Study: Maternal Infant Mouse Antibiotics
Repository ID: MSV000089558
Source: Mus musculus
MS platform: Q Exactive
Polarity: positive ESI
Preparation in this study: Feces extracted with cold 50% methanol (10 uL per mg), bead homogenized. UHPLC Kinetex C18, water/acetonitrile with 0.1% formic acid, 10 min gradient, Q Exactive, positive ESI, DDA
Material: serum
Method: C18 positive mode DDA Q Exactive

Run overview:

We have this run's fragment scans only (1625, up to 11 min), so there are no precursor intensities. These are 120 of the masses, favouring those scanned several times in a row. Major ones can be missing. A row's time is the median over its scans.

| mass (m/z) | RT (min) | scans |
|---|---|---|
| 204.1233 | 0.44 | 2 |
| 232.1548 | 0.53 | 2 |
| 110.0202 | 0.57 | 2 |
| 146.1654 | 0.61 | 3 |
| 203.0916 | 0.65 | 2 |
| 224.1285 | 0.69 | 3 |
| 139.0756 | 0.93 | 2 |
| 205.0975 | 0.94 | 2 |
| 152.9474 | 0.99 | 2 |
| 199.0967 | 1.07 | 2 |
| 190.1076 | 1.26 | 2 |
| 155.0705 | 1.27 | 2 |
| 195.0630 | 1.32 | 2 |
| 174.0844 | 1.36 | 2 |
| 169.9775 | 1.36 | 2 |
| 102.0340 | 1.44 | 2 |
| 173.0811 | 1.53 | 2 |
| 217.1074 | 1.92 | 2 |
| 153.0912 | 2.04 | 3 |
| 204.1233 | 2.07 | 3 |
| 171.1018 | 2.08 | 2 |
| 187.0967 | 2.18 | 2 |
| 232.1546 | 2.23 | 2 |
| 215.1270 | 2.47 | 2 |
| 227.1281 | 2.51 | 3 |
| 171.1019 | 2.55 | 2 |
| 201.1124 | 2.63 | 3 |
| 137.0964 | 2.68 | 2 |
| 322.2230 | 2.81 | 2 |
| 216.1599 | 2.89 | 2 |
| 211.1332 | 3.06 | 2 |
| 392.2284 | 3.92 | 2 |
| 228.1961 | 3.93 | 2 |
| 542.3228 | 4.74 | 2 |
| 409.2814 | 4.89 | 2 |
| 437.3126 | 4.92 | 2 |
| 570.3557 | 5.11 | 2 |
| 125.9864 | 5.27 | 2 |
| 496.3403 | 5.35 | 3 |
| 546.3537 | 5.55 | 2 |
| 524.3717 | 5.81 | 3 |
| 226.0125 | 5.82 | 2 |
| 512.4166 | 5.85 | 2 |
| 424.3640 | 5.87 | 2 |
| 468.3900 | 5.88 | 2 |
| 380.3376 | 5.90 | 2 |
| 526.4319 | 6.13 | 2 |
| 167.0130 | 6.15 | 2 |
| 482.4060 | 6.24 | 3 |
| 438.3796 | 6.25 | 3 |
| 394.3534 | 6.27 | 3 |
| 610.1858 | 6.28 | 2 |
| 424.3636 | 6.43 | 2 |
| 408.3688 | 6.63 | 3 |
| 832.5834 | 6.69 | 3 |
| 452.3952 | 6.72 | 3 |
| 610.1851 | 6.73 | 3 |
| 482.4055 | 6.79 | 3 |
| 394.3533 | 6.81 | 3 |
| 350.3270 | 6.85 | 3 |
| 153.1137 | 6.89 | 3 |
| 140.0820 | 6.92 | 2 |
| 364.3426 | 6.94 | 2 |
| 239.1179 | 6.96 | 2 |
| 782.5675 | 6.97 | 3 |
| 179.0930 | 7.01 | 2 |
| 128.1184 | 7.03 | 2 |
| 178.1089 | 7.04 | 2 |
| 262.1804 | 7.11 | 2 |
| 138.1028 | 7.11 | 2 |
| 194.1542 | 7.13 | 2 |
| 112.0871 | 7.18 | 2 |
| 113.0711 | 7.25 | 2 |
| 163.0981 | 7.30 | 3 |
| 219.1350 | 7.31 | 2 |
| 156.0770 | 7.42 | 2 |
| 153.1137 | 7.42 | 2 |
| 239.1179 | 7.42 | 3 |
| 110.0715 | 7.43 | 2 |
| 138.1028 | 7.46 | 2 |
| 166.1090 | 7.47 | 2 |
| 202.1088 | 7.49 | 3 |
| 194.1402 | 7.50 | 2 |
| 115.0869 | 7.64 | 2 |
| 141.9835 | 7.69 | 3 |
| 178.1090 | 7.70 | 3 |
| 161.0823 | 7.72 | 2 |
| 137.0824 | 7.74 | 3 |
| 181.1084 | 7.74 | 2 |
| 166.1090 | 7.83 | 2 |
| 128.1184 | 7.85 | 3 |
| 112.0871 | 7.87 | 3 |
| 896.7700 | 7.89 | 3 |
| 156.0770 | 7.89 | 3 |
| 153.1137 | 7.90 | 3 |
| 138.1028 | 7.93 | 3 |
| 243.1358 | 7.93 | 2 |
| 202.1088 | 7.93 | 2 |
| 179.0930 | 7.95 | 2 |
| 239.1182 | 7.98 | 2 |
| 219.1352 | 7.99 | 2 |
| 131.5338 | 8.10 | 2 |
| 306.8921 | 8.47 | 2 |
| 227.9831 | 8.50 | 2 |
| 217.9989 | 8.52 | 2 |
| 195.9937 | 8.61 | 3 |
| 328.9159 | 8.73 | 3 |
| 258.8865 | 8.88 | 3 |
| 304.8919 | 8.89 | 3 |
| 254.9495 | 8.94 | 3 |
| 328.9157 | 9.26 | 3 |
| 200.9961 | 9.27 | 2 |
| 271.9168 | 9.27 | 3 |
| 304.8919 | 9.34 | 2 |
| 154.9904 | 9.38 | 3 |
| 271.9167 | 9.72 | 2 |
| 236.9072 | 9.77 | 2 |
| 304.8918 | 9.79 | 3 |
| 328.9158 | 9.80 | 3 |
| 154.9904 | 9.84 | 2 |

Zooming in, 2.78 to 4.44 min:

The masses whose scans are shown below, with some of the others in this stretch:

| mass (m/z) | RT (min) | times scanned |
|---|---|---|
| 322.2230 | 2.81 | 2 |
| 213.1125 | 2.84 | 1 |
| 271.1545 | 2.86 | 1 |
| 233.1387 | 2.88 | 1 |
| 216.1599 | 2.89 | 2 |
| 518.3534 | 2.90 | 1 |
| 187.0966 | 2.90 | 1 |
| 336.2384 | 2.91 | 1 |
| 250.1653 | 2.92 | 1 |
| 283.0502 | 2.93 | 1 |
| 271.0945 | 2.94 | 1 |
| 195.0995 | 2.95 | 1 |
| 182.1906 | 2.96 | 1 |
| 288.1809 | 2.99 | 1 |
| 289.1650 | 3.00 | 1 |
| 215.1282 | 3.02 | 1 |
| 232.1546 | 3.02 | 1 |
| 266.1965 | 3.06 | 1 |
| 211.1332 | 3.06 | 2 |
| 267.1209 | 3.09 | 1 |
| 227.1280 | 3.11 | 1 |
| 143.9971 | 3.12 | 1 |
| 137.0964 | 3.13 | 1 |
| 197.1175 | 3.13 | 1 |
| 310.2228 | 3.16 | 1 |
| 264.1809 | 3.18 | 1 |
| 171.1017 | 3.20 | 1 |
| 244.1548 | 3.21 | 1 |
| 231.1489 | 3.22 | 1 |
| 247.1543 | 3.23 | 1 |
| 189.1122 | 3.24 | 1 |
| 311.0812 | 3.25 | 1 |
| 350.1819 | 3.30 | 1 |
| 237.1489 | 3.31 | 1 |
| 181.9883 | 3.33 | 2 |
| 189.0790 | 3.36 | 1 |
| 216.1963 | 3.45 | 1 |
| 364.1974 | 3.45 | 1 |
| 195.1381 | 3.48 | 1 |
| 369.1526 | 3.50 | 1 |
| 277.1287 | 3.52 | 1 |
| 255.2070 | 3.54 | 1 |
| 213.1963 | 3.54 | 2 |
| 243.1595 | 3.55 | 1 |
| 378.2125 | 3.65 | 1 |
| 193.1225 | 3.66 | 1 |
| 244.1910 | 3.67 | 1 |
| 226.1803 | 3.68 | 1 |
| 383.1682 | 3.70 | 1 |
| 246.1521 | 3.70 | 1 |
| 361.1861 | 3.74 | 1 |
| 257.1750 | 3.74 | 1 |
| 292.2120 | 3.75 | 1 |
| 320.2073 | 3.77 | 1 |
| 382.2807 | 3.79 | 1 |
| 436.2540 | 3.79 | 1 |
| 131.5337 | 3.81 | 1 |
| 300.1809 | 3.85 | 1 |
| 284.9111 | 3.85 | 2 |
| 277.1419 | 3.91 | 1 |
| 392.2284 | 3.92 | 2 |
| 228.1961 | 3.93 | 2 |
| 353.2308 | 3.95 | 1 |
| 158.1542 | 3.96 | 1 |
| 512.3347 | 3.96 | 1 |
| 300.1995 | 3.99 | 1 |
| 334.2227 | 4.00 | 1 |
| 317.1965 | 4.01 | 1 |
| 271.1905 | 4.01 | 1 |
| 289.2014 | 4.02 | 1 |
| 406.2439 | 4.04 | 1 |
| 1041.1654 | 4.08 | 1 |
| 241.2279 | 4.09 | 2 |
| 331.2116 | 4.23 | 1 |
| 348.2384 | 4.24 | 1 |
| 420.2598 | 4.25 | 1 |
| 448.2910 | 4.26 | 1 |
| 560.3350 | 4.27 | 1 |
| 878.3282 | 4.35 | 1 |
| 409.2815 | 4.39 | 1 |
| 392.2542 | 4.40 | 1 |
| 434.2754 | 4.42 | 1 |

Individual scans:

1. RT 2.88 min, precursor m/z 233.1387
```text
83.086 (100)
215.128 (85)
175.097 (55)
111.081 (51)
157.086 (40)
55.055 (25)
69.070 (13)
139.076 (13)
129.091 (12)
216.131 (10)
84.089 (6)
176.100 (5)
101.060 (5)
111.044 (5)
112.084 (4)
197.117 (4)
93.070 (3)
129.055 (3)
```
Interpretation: Tentatively 8-(3-hydroxypropoxy)-8-oxooctanoic acid, O=C(O)CCCCCCC(=O)OCCCO or a related isomer (C11H20O5, [M+H]+). Estimated probability 0.52.
Assigned peaks: 55.055 C4H7+; 69.070 C5H9+; 83.086 C6H11+; 101.060 C5H9O2+; 111.044 C6H7O2+; 111.081 C7H11O+; 129.091 C7H13O2+; 139.076 C8H11O2+; 157.086 C8H13O3+; 175.097 C8H15O4+; 215.128 C11H19O4+
Structure candidates for C11H20O5 [M+H]+, most likely first: 8-(3-hydroxypropoxy)-8-oxooctanoic acid, O=C(O)CCCCCCC(=O)OCCCO, p=38%; CC(O)COC(=O)CCCCCCC(=O)O (in silico), p=4%; not listed, p=58%

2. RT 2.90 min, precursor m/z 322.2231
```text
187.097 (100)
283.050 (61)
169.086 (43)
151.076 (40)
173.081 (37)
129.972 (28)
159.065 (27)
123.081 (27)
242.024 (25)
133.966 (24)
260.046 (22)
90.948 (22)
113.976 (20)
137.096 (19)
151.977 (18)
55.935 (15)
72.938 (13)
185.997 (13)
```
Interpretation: Tentative composition C15H32NO6+. This scan alone may not settle the call. Some main peaks are unassigned, so the spectrum may be mixed.

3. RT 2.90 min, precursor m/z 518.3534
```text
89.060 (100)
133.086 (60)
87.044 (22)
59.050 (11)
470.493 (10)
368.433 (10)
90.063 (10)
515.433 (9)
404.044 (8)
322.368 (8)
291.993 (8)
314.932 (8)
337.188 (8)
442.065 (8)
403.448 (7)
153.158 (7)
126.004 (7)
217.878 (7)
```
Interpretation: Fragments with one fitting formula: 133.086 C6H13O3+, 89.060 C4H9O2+, 87.044 C4H7O2+. Commonly read as 133.086 (polyethylene glycol unit), 89.060 (polyethylene glycol unit), though other structures fit.

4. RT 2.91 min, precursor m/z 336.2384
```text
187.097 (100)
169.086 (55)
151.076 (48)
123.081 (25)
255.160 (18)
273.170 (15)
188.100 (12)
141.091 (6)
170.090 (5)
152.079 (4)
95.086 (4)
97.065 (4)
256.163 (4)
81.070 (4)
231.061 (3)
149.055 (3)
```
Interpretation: Likely formula C16H30O6 ([M+NH4]+, ion C16H34NO6+). Estimated probability 0.85.
Assigned peaks: 95.086 C7H11+; 97.065 C6H9O+; 123.081 C8H11O+; 141.091 C8H13O2+; 151.076 C9H11O2+; 169.086 C9H13O3+; 255.160 C14H23O4+; 273.170 C14H25O5+

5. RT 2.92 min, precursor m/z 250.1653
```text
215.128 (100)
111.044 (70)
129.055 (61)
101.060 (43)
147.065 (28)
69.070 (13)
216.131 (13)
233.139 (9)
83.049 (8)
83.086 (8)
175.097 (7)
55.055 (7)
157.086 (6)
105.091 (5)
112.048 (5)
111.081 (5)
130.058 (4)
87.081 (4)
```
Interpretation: Appears at about the same time as scan 1, and the two masses fit one molecule, C11H20O5, as [M+H]+ there and [M+NH4]+ here. Going by this scan only: [M+NH4]+ of C11H20O5; best candidate, uncertain: neopentyl glycol adipate, CC(C)(CO)COC(=O)CCCCC(=O)O. Estimated probability 0.64. Likely class: Hydroxy acids and derivatives.
Assigned peaks: 55.055 C4H7+; 69.070 C5H9+; 83.049 C5H7O+; 83.086 C6H11+; 101.060 C5H9O2+; 105.091 C5H13O2+; 111.044 C6H7O2+; 111.081 C7H11O+; 129.055 C6H9O3+; 147.065 C6H11O4+; 157.086 C8H13O3+; 175.097 C8H15O4+; 215.128 C11H19O4+; 233.139 C11H21O5+
Structure candidates for C11H20O5 [M+NH4]+, most likely first: neopentyl glycol adipate, CC(C)(CO)COC(=O)CCCCC(=O)O, p=64%; 6-(2-hydroxypentoxy)-6-oxohexanoic acid, CCCC(O)COC(=O)CCCCC(=O)O, p=4%; 6-(3-hydroxypentoxy)-6-oxohexanoic acid, CCC(O)CCOC(=O)CCCCC(=O)O, p=4%; 6-(5-hydroxypentoxy)-6-oxohexanoic acid, O=C(O)CCCCC(=O)OCCCCCO, p=3%; not listed, p=25%

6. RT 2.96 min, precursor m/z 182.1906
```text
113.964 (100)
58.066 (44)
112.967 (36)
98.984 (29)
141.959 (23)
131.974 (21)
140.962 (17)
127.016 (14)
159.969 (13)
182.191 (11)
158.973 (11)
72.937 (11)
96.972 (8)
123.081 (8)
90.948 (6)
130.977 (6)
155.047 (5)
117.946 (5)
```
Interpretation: Tentative composition C12H24N+. Some main peaks are unassigned, so the spectrum may be mixed.

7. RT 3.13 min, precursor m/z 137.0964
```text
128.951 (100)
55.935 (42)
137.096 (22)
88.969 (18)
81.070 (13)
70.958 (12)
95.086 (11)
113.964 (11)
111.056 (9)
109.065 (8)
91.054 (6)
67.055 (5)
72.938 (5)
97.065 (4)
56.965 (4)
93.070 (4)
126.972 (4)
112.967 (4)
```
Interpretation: Tentative composition C9H13O+. Some main peaks are unassigned, so the spectrum may be mixed.

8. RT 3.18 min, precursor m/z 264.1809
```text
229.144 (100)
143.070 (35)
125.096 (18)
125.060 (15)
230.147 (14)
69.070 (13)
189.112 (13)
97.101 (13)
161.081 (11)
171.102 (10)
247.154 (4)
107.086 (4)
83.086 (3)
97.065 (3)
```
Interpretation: Likely formula C12H22O5 ([M+NH4]+, ion C12H26NO5+). Estimated probability 0.99.
Assigned peaks: 69.070 C5H9+; 97.101 C7H13+; 125.060 C7H9O2+; 125.096 C8H13O+; 143.070 C7H11O3+; 161.081 C7H13O4+; 171.102 C9H15O3+; 189.112 C9H17O4+; 229.144 C12H21O4+
Structure candidates for C12H22O5 [M+NH4]+, most likely first: 9-(3-hydroxypropoxy)-9-oxononanoic acid, O=C(O)CCCCCCCC(=O)OCCCO, p=14%; 9-(2-hydroxypropoxy)-9-oxononanoic acid, CC(O)COC(=O)CCCCCCCC(=O)O, p=8%; not listed, p=78%

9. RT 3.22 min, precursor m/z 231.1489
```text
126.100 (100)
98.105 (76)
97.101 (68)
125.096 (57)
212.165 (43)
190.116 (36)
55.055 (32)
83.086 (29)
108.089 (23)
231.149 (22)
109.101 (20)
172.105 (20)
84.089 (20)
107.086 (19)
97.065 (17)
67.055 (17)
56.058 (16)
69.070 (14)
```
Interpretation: Fragments with one fitting formula: 125.096 C8H13O+, 109.101 C8H13+, 107.086 C8H11+, 97.101 C7H13+, 97.065 C6H9O+, 83.086 C6H11+, 69.070 C5H9+, 67.055 C5H7+, 55.055 C4H7+.

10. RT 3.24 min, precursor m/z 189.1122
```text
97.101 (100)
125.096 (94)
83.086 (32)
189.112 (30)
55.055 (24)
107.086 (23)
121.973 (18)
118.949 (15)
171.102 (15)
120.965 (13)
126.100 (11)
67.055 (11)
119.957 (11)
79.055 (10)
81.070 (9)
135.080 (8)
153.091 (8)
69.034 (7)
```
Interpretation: Ion formula C9H17O4+; adduct and structure open. Estimated probability 1.00. Likely class: Fatty Acyls.
Assigned peaks: 55.055 C4H7+; 67.055 C5H7+; 69.034 C4H5O+; 79.055 C6H7+; 81.070 C6H9+; 83.086 C6H11+; 97.101 C7H13+; 107.086 C8H11+; 125.096 C8H13O+; 135.080 C9H11O+; 153.091 C9H13O2+; 171.102 C9H15O3+; 189.112 C9H17O4+ (precursor)

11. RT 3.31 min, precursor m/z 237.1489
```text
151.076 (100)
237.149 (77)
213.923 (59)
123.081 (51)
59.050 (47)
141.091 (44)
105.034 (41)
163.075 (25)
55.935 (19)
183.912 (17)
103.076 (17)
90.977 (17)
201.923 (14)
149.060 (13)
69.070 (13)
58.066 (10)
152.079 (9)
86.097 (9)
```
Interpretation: Likely formula C14H20O3 ([M+H]+, ion C14H21O3+). Estimated probability 0.94.
Assigned peaks: 59.050 C3H7O+; 69.070 C5H9+; 103.076 C5H11O2+; 105.034 C7H5O+; 123.081 C8H11O+; 141.091 C8H13O2+; 149.060 C9H9O2+; 151.076 C9H11O2+; 163.075 C10H11O2+; 237.149 C14H21O3+ (precursor)

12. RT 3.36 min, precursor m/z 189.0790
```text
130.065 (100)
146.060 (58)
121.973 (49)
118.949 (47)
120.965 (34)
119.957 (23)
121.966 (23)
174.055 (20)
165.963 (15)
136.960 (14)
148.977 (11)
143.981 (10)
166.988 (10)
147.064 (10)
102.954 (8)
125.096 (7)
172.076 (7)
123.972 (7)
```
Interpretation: Fragments with one fitting formula: 130.065 C9H8N+, 125.096 C8H13O+. Commonly read as 130.065 (indole methylene), though other structures fit.

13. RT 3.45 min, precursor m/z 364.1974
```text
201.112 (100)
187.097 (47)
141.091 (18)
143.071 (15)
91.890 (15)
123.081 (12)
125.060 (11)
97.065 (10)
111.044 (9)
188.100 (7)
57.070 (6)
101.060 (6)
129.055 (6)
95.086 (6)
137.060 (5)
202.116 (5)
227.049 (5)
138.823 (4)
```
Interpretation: Likely formula C16H26O8 ([M+NH4]+, ion C16H30NO8+). Estimated probability 0.92. Likely class: Carboxylic acids and derivatives.
Assigned peaks: 57.070 C4H9+; 95.086 C7H11+; 97.065 C6H9O+; 101.060 C5H9O2+; 111.044 C6H7O2+; 123.081 C8H11O+; 125.060 C7H9O2+; 129.055 C6H9O3+; 137.060 C8H9O2+; 141.091 C8H13O2+; 143.071 C7H11O3+; 187.097 C9H15O4+; 201.112 C10H17O4+

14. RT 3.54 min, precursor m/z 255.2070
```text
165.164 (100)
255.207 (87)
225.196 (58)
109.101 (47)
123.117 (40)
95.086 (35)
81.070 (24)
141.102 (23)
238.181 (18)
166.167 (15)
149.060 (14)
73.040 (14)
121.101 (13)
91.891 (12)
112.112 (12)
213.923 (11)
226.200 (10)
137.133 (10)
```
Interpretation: Ion formula C14H27N2O2+; adduct and structure open. Estimated probability 0.95.
Assigned peaks: 73.040 C2H5N2O+; 81.070 C6H9+; 95.086 C7H11+; 109.101 C8H13+; 112.112 C7H14N+; 121.101 C9H13+; 123.117 C9H15+; 137.133 C10H17+; 141.102 C7H13N2O+; 165.164 C12H21+; 225.196 C13H25N2O+; 238.181 C14H24NO2+; 255.207 C14H27N2O2+ (precursor)

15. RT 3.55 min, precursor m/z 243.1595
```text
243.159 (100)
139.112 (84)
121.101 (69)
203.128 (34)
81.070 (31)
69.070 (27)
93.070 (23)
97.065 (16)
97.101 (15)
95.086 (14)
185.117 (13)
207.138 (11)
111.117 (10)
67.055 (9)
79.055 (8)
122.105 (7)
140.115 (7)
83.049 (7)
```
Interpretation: Ion formula C13H23O4+; adduct and structure open. Estimated probability 1.00.
Assigned peaks: 67.055 C5H7+; 69.070 C5H9+; 79.055 C6H7+; 81.070 C6H9+; 83.049 C5H7O+; 93.070 C7H9+; 95.086 C7H11+; 97.065 C6H9O+; 97.101 C7H13+; 111.117 C8H15+; 121.101 C9H13+; 139.112 C9H15O+; 185.117 C10H17O3+; 203.128 C10H19O4+; 207.138 C13H19O2+; 243.159 C13H23O4+ (precursor)

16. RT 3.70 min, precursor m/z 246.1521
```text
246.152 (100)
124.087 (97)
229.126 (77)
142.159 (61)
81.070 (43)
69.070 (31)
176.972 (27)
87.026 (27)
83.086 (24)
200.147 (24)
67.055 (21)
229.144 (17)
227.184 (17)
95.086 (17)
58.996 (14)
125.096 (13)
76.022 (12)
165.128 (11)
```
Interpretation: Ion formula C12H24NO2S+; adduct and structure open. Estimated probability 0.99.
Assigned peaks: 58.996 C2H3S+; 67.055 C5H7+; 69.070 C5H9+; 76.022 C2H6NS+; 81.070 C6H9+; 83.086 C6H11+; 87.026 C4H7S+; 95.086 C7H11+; 125.096 C8H13O+; 142.159 C9H20N+; 165.128 C11H17O+; 200.147 C11H22NS+; 229.126 C12H21O2S+; 246.152 C12H24NO2S+ (precursor)

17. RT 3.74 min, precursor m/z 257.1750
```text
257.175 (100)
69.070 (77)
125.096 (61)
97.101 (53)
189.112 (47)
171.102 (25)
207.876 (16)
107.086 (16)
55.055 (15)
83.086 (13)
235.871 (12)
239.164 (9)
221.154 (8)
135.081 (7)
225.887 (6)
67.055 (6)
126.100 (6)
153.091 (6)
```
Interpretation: Ion formula C14H25O4+; adduct and structure open. Estimated probability 1.00.
Assigned peaks: 55.055 C4H7+; 67.055 C5H7+; 69.070 C5H9+; 83.086 C6H11+; 97.101 C7H13+; 107.086 C8H11+; 125.096 C8H13O+; 135.081 C9H11O+; 153.091 C9H13O2+; 171.102 C9H15O3+; 189.112 C9H17O4+; 221.154 C14H21O2+; 239.164 C14H23O3+; 257.175 C14H25O4+ (precursor)

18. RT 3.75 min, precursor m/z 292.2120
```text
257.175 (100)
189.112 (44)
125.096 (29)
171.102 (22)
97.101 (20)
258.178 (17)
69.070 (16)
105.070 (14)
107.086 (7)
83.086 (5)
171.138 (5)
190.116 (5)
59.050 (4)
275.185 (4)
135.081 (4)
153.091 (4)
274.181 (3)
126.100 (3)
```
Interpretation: [M+NH4]+ of C14H26O5; best candidate, uncertain: neopentyl glycol azelate, CC(C)(CO)COC(=O)CCCCCCCC(=O)O. Estimated probability 0.54. Likely class: Hydroxy acids and derivatives.
Assigned peaks: 69.070 C5H9+; 83.086 C6H11+; 97.101 C7H13+; 105.070 C8H9+; 107.086 C8H11+; 125.096 C8H13O+; 171.138 C10H19O2+; 189.112 C9H17O4+; 257.175 C14H25O4+
Structure candidates for C14H26O5 [M+NH4]+, most likely first: neopentyl glycol azelate, CC(C)(CO)COC(=O)CCCCCCCC(=O)O, p=54%; 9-(5-hydroxypentoxy)-9-oxononanoic acid, O=C(O)CCCCCCCC(=O)OCCCCCO, p=4%; not listed, p=42%

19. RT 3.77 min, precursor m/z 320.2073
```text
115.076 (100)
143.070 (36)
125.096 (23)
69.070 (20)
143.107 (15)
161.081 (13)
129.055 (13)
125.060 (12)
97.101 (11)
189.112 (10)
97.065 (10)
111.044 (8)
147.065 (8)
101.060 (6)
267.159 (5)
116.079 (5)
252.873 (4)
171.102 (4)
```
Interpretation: Ion formula C15H30NO6+; adduct and structure open. Estimated probability 1.00.
Assigned peaks: 69.070 C5H9+; 97.065 C6H9O+; 97.101 C7H13+; 101.060 C5H9O2+; 111.044 C6H7O2+; 115.076 C6H11O2+; 125.060 C7H9O2+; 125.096 C8H13O+; 129.055 C6H9O3+; 143.070 C7H11O3+; 143.107 C8H15O2+; 147.065 C6H11O4+; 161.081 C7H13O4+; 189.112 C9H17O4+; 267.159 C15H23O4+

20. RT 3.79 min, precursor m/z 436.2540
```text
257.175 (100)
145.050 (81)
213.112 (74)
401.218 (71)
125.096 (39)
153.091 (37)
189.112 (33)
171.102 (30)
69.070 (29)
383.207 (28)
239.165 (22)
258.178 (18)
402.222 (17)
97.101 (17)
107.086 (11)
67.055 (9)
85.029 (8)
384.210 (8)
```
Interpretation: Likely formula C20H34O9 ([M+NH4]+, ion C20H38NO9+). Estimated probability 0.95.
Assigned peaks: 67.055 C5H7+; 69.070 C5H9+; 85.029 C4H5O2+; 97.101 C7H13+; 107.086 C8H11+; 125.096 C8H13O+; 145.050 C6H9O4+; 153.091 C9H13O2+; 171.102 C9H15O3+; 189.112 C9H17O4+; 213.112 C11H17O4+; 239.165 C14H23O3+; 257.175 C14H25O4+; 383.207 C20H31O7+; 401.218 C20H33O8+

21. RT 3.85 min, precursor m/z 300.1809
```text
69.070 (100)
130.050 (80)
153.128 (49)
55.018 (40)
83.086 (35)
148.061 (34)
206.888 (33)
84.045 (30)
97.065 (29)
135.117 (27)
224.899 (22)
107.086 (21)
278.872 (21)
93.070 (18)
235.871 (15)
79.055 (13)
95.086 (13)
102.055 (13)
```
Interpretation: Ion formula C15H26NO5+; adduct and structure open. Estimated probability 1.00. Likely class: Carboxylic acids and derivatives.
Assigned peaks: 55.018 C3H3O+; 69.070 C5H9+; 79.055 C6H7+; 83.086 C6H11+; 84.045 C4H6NO+; 93.070 C7H9+; 95.086 C7H11+; 97.065 C6H9O+; 102.055 C4H8NO2+; 107.086 C8H11+; 130.050 C5H8NO3+; 135.117 C10H15+; 148.061 C5H10NO4+; 153.128 C10H17O+

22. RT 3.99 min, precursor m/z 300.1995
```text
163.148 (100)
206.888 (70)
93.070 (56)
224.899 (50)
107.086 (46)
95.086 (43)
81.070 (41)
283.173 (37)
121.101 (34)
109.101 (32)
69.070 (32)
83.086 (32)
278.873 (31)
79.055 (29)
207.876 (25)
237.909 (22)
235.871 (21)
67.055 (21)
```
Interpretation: Ion formula C16H30NO2S+; adduct and structure open. Estimated probability 0.93.
Assigned peaks: 67.055 C5H7+; 69.070 C5H9+; 79.055 C6H7+; 81.070 C6H9+; 83.086 C6H11+; 93.070 C7H9+; 95.086 C7H11+; 107.086 C8H11+; 109.101 C8H13+; 121.101 C9H13+; 163.148 C12H19+; 283.173 C16H27O2S+

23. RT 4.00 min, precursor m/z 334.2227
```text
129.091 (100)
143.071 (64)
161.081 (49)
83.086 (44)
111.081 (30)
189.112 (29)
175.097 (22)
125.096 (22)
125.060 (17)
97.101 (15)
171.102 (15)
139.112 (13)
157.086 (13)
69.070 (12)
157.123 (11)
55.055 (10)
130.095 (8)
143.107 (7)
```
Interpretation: Ion formula C16H32NO6+; adduct and structure open. Estimated probability 0.96.
Assigned peaks: 55.055 C4H7+; 69.070 C5H9+; 83.086 C6H11+; 97.101 C7H13+; 111.081 C7H11O+; 125.060 C7H9O2+; 125.096 C8H13O+; 129.091 C7H13O2+; 139.112 C9H15O+; 143.071 C7H11O3+; 143.107 C8H15O2+; 157.086 C8H13O3+; 157.123 C9H17O2+; 161.081 C7H13O4+; 171.102 C9H15O3+; 175.097 C8H15O4+; 189.112 C9H17O4+

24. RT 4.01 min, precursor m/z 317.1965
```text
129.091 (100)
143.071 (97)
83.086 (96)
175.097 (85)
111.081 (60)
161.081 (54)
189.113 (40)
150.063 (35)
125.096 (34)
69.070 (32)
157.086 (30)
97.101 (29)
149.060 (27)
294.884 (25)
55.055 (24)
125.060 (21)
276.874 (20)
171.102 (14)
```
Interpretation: Likely formula C16H28O6 ([M+H]+, ion C16H29O6+). Estimated probability 0.90.
Assigned peaks: 55.055 C4H7+; 69.070 C5H9+; 83.086 C6H11+; 97.101 C7H13+; 111.081 C7H11O+; 125.060 C7H9O2+; 125.096 C8H13O+; 129.091 C7H13O2+; 143.071 C7H11O3+; 149.060 C9H9O2+; 157.086 C8H13O3+; 161.081 C7H13O4+; 171.102 C9H15O3+; 175.097 C8H15O4+; 189.113 C9H17O4+
Structure candidates for C16H28O6 [M+H]+, most likely first: O=C(O)CCCCCCCOC(=O)CCCCCCC(=O)O (in silico), p=14%; CCC(CCCC(=O)O)COC(=O)CCCCCCC(=O)O (in silico), p=4%; not listed, p=82%

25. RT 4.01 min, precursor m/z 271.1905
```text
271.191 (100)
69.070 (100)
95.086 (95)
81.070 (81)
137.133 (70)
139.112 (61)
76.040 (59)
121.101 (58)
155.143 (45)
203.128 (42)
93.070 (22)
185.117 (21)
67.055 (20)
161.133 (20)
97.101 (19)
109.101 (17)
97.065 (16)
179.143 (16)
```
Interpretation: Ion formula C15H27O4+; adduct and structure open. Estimated probability 0.98.
Assigned peaks: 67.055 C5H7+; 69.070 C5H9+; 81.070 C6H9+; 93.070 C7H9+; 95.086 C7H11+; 97.065 C6H9O+; 97.101 C7H13+; 109.101 C8H13+; 121.101 C9H13+; 137.133 C10H17+; 139.112 C9H15O+; 155.143 C10H19O+; 161.133 C12H17+; 179.143 C12H19O+; 185.117 C10H17O3+; 203.128 C10H19O4+; 271.191 C15H27O4+ (precursor)

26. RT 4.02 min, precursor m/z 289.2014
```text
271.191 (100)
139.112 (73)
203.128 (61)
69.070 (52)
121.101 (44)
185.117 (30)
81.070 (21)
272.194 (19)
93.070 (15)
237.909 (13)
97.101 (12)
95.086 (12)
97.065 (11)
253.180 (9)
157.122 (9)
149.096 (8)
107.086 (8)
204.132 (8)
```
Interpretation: Likely formula C15H28O5 ([M+H]+, ion C15H29O5+). Estimated probability 0.98.
Assigned peaks: 69.070 C5H9+; 81.070 C6H9+; 93.070 C7H9+; 95.086 C7H11+; 97.065 C6H9O+; 97.101 C7H13+; 107.086 C8H11+; 121.101 C9H13+; 139.112 C9H15O+; 149.096 C10H13O+; 157.122 C9H17O2+; 185.117 C10H17O3+; 203.128 C10H19O4+; 253.180 C15H25O3+; 271.191 C15H27O4+
Structure candidates for C15H28O5 [M+H]+, most likely first: neopentyl glycol sebacate, CC(C)(CO)COC(=O)CCCCCCCCC(=O)O, p=50%; 10-(5-hydroxypentoxy)-10-oxodecanoic acid, O=C(O)CCCCCCCCC(=O)OCCCCCO, p=4%; 10-(4-hydroxypentoxy)-10-oxodecanoic acid, CC(O)CCCOC(=O)CCCCCCCCC(=O)O, p=4%; not listed, p=42%

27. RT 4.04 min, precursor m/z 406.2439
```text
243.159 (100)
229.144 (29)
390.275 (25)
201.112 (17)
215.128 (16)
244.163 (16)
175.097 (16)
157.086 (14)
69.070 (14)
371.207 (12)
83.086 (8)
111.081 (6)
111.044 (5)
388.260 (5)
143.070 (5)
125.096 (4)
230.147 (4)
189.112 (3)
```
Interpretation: Likely formula C19H32O8 ([M+NH4]+, ion C19H36NO8+). Estimated probability 0.96.
Assigned peaks: 69.070 C5H9+; 83.086 C6H11+; 111.044 C6H7O2+; 111.081 C7H11O+; 125.096 C8H13O+; 143.070 C7H11O3+; 157.086 C8H13O3+; 175.097 C8H15O4+; 201.112 C10H17O4+; 215.128 C11H19O4+; 229.144 C12H21O4+; 243.159 C13H23O4+; 371.207 C19H31O7+

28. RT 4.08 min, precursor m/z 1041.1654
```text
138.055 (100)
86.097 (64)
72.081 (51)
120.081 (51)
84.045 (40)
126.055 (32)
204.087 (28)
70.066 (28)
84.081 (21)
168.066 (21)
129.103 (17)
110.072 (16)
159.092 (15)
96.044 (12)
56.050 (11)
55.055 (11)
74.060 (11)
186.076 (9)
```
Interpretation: Fragments with one fitting formula: 168.066 C8H10NO3+, 159.092 C10H11N2+, 138.055 C7H8NO2+, 129.103 C6H13N2O+, 126.055 C6H8NO2+, 120.081 C8H10N+, 110.072 C5H8N3+, 96.044 C5H6NO+, 86.097 C5H12N+, 84.081 C5H10N+, 84.045 C4H6NO+, 74.060 C3H8NO+, 72.081 C4H10N+, 70.066 C4H8N+, 56.050 C3H6N+. Commonly read as 120.081 (phenylalanine immonium), 110.072 (histidine immonium), 86.097 (leucine or isoleucine immonium), though other structures fit.

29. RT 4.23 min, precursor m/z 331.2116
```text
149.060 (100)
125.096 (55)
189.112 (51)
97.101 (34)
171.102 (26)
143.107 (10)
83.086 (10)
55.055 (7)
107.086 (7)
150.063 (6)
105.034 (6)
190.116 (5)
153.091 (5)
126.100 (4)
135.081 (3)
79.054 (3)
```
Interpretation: Tentative composition C17H31O6+. Estimated probability 0.70.
Assigned peaks: 55.055 C4H7+; 83.086 C6H11+; 97.101 C7H13+; 105.034 C7H5O+; 107.086 C8H11+; 125.096 C8H13O+; 143.107 C8H15O2+; 149.060 C9H9O2+; 153.091 C9H13O2+; 171.102 C9H15O3+; 189.112 C9H17O4+
Structure candidates for C17H30O6 [M+H]+, most likely first: O=C(O)CCCCCCCOC(=O)CCCCCCCC(=O)O (in silico), p=10%; not listed, p=90%

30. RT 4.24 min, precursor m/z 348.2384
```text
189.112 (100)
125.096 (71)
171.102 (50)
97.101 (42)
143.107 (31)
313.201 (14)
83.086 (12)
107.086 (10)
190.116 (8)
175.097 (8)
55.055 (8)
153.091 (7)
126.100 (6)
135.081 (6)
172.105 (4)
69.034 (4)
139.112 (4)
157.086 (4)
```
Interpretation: Likely formula C17H30O6 ([M+NH4]+, ion C17H34NO6+). Estimated probability 0.97. Likely class: Fatty Acyls.
Assigned peaks: 55.055 C4H7+; 69.034 C4H5O+; 83.086 C6H11+; 97.101 C7H13+; 107.086 C8H11+; 125.096 C8H13O+; 135.081 C9H11O+; 143.107 C8H15O2+; 153.091 C9H13O2+; 171.102 C9H15O3+; 175.097 C8H15O4+; 189.112 C9H17O4+; 313.201 C17H29O5+

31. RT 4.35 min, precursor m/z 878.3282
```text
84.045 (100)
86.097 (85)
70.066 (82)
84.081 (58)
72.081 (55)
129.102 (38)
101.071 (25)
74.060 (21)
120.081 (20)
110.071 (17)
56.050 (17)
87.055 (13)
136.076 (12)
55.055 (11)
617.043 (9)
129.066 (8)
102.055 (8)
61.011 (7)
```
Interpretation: Fragments with one fitting formula: 136.076 C8H10NO+, 129.102 C6H13N2O+, 129.066 C5H9N2O2+, 120.081 C8H10N+, 110.071 C5H8N3+, 102.055 C4H8NO2+, 101.071 C4H9N2O+, 87.055 C3H7N2O+, 86.097 C5H12N+, 84.081 C5H10N+, 84.045 C4H6NO+, 74.060 C3H8NO+, 72.081 C4H10N+, 70.066 C4H8N+, 56.050 C3H6N+. Commonly read as 120.081 (phenylalanine immonium), 110.071 (histidine immonium), 86.097 (leucine or isoleucine immonium), though other structures fit.

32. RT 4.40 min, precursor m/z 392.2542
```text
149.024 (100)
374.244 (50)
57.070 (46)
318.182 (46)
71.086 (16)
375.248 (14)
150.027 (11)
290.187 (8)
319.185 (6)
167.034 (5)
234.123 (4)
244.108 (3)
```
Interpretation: Likely formula C21H33N3O4 ([M+H]+, ion C21H34N3O4+). Estimated probability 0.82.
Assigned peaks: 57.070 C4H9+; 71.086 C5H11+; 149.024 C8H5O3+; 167.034 C8H7O4+; 234.123 C12H16N3O2+; 290.187 C16H24N3O2+; 318.182 C17H24N3O3+; 374.244 C21H32N3O3+
Structure candidates for C21H33N3O4 [M+H]+, most likely first: CC(C)(C)C(=O)Nc1cc(NC(=O)C(C)(C)C)c(O)c(NC(=O)C(C)(C)C)c1 (in silico), p=19%; not listed, p=81%

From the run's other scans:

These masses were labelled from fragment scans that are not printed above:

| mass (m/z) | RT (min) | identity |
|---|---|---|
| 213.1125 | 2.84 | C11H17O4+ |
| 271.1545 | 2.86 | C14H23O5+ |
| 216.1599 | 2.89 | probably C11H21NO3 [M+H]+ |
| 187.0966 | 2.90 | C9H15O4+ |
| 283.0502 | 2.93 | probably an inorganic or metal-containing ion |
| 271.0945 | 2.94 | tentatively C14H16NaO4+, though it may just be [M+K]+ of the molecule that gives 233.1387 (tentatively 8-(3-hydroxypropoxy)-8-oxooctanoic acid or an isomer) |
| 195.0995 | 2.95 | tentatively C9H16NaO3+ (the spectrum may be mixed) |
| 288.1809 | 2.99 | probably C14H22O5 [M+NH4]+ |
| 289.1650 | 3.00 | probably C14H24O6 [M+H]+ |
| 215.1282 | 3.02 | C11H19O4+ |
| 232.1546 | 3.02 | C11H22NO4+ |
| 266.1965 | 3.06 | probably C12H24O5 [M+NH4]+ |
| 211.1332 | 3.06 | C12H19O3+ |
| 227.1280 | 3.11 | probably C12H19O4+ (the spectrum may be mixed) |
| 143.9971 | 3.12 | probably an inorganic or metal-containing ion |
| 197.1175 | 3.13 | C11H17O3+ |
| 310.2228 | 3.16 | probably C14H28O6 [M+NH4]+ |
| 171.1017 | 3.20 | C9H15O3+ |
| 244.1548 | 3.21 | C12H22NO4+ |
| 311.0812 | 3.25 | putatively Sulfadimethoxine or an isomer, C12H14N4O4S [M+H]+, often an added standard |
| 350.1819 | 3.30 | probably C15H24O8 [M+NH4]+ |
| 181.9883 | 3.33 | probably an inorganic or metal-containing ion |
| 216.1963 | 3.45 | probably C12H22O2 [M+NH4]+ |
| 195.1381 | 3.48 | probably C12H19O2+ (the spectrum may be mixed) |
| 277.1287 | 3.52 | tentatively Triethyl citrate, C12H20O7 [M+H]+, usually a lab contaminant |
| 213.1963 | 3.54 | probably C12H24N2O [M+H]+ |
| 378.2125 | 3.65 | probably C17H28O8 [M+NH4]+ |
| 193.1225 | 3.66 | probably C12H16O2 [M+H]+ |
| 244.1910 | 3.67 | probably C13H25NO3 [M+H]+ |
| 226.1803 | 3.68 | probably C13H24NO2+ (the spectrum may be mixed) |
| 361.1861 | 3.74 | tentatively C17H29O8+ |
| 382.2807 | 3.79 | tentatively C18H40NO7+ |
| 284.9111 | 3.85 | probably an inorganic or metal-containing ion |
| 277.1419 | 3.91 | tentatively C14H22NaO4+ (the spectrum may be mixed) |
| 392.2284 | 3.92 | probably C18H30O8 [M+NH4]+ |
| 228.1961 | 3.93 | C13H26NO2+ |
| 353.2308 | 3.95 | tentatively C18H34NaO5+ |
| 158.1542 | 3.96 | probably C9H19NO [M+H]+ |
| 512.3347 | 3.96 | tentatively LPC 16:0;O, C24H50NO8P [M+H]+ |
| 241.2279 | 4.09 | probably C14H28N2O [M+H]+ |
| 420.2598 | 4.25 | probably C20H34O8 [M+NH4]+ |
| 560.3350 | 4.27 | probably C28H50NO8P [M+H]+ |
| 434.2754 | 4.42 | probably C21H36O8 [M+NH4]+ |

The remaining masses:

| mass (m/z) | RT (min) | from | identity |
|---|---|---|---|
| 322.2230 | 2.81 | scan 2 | tentatively C15H32NO6+ (the spectrum may be mixed) |
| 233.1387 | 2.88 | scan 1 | tentatively 8-(3-hydroxypropoxy)-8-oxooctanoic acid or an isomer, C11H20O5 [M+H]+ |
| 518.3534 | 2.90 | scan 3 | unknown |
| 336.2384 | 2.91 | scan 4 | probably C16H30O6 [M+NH4]+ |
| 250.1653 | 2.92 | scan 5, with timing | tentatively neopentyl glycol adipate, C11H20O5 [M+NH4]+, usually a lab contaminant, though it may just be [M+NH4]+ of the molecule that gives 233.1387 (tentatively 8-(3-hydroxypropoxy)-8-oxooctanoic acid or an isomer) |
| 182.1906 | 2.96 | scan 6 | tentatively C12H24N+ (the spectrum may be mixed) |
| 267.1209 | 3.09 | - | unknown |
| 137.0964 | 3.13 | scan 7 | tentatively C9H13O+ (the spectrum may be mixed) |
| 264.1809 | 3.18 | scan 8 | probably C12H22O5 [M+NH4]+ |
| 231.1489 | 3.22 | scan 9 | unknown |
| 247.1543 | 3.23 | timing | probably [M+H]+ of the molecule that gives 264.1809 (C12H22O5) |
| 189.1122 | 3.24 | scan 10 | C9H17O4+ |
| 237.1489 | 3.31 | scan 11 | probably C14H20O3 [M+H]+ |
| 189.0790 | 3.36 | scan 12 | unknown |
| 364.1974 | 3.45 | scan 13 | probably C16H26O8 [M+NH4]+ |
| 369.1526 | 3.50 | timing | probably [M+Na]+ of the molecule that gives 364.1974 (C16H26O8) |
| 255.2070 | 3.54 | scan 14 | C14H27N2O2+ |
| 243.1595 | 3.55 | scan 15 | C13H23O4+ |
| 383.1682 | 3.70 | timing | probably [M+Na]+ of the molecule that gives 378.2125 (C17H28O8) |
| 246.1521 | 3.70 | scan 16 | C12H24NO2S+ |
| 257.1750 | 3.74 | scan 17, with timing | probably [M+H-H2O]+ of the molecule that gives 292.2120 (tentatively neopentyl glycol azelate), usually a lab contaminant |
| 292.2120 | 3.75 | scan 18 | tentatively neopentyl glycol azelate, C14H26O5 [M+NH4]+, usually a lab contaminant |
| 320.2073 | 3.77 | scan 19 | C15H30NO6+ |
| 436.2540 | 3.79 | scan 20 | probably C20H34O9 [M+NH4]+ |
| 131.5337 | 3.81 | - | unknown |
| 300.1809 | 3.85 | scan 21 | C15H26NO5+ |
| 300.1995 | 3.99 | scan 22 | C16H30NO2S+ |
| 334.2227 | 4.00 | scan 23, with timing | probably [M+NH4]+ of the molecule that gives 317.1965 (C16H28O6) |
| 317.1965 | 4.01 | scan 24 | probably C16H28O6 [M+H]+ |
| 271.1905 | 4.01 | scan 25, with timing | probably [M+H-H2O]+ of the molecule that gives 289.2014 (C15H28O5) |
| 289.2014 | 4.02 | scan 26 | probably C15H28O5 [M+H]+ |
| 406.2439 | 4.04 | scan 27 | probably C19H32O8 [M+NH4]+ |
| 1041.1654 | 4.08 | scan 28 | unknown |
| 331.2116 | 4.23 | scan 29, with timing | probably [M+H]+ of the molecule that gives 348.2384 (C17H30O6) |
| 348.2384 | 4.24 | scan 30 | probably C17H30O6 [M+NH4]+ |
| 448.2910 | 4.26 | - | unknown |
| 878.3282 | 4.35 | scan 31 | unknown |
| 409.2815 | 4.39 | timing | probably [M+NH4]+ of the molecule that gives 392.2542 (C21H33N3O4) |
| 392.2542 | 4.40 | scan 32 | probably C21H33N3O4 [M+H]+ |

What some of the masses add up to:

- At 3.18 min, 2 masses probably come from one molecule, C12H22O5: 264.1809 [M+NH4]+ and 247.1543 [M+H]+.
- At 3.45 min, 2 masses probably come from one molecule, C16H26O8: 364.1974 [M+NH4]+ and 369.1526 [M+Na]+.
- At 3.65 min, 2 masses probably come from one molecule, C17H28O8: 378.2125 [M+NH4]+ and 383.1682 [M+Na]+.
- At 3.75 min, 2 masses probably come from one molecule, tentatively neopentyl glycol azelate (C14H26O5), usually a lab contaminant: 292.2120 [M+NH4]+ and 257.1750 [M+H-H2O]+.
- At 4.01 min, 2 masses probably come from one molecule, C16H28O6: 317.1965 [M+H]+ and 334.2227 [M+NH4]+.
- At 4.02 min, 2 masses probably come from one molecule, C15H28O5: 289.2014 [M+H]+ and 271.1905 [M+H-H2O]+.
- At 4.24 min, 2 masses probably come from one molecule, C17H30O6: 348.2384 [M+NH4]+ and 331.2116 [M+H]+.
- At 4.40 min, 2 masses probably come from one molecule, C21H33N3O4: 392.2542 [M+H]+ and 409.2815 [M+NH4]+.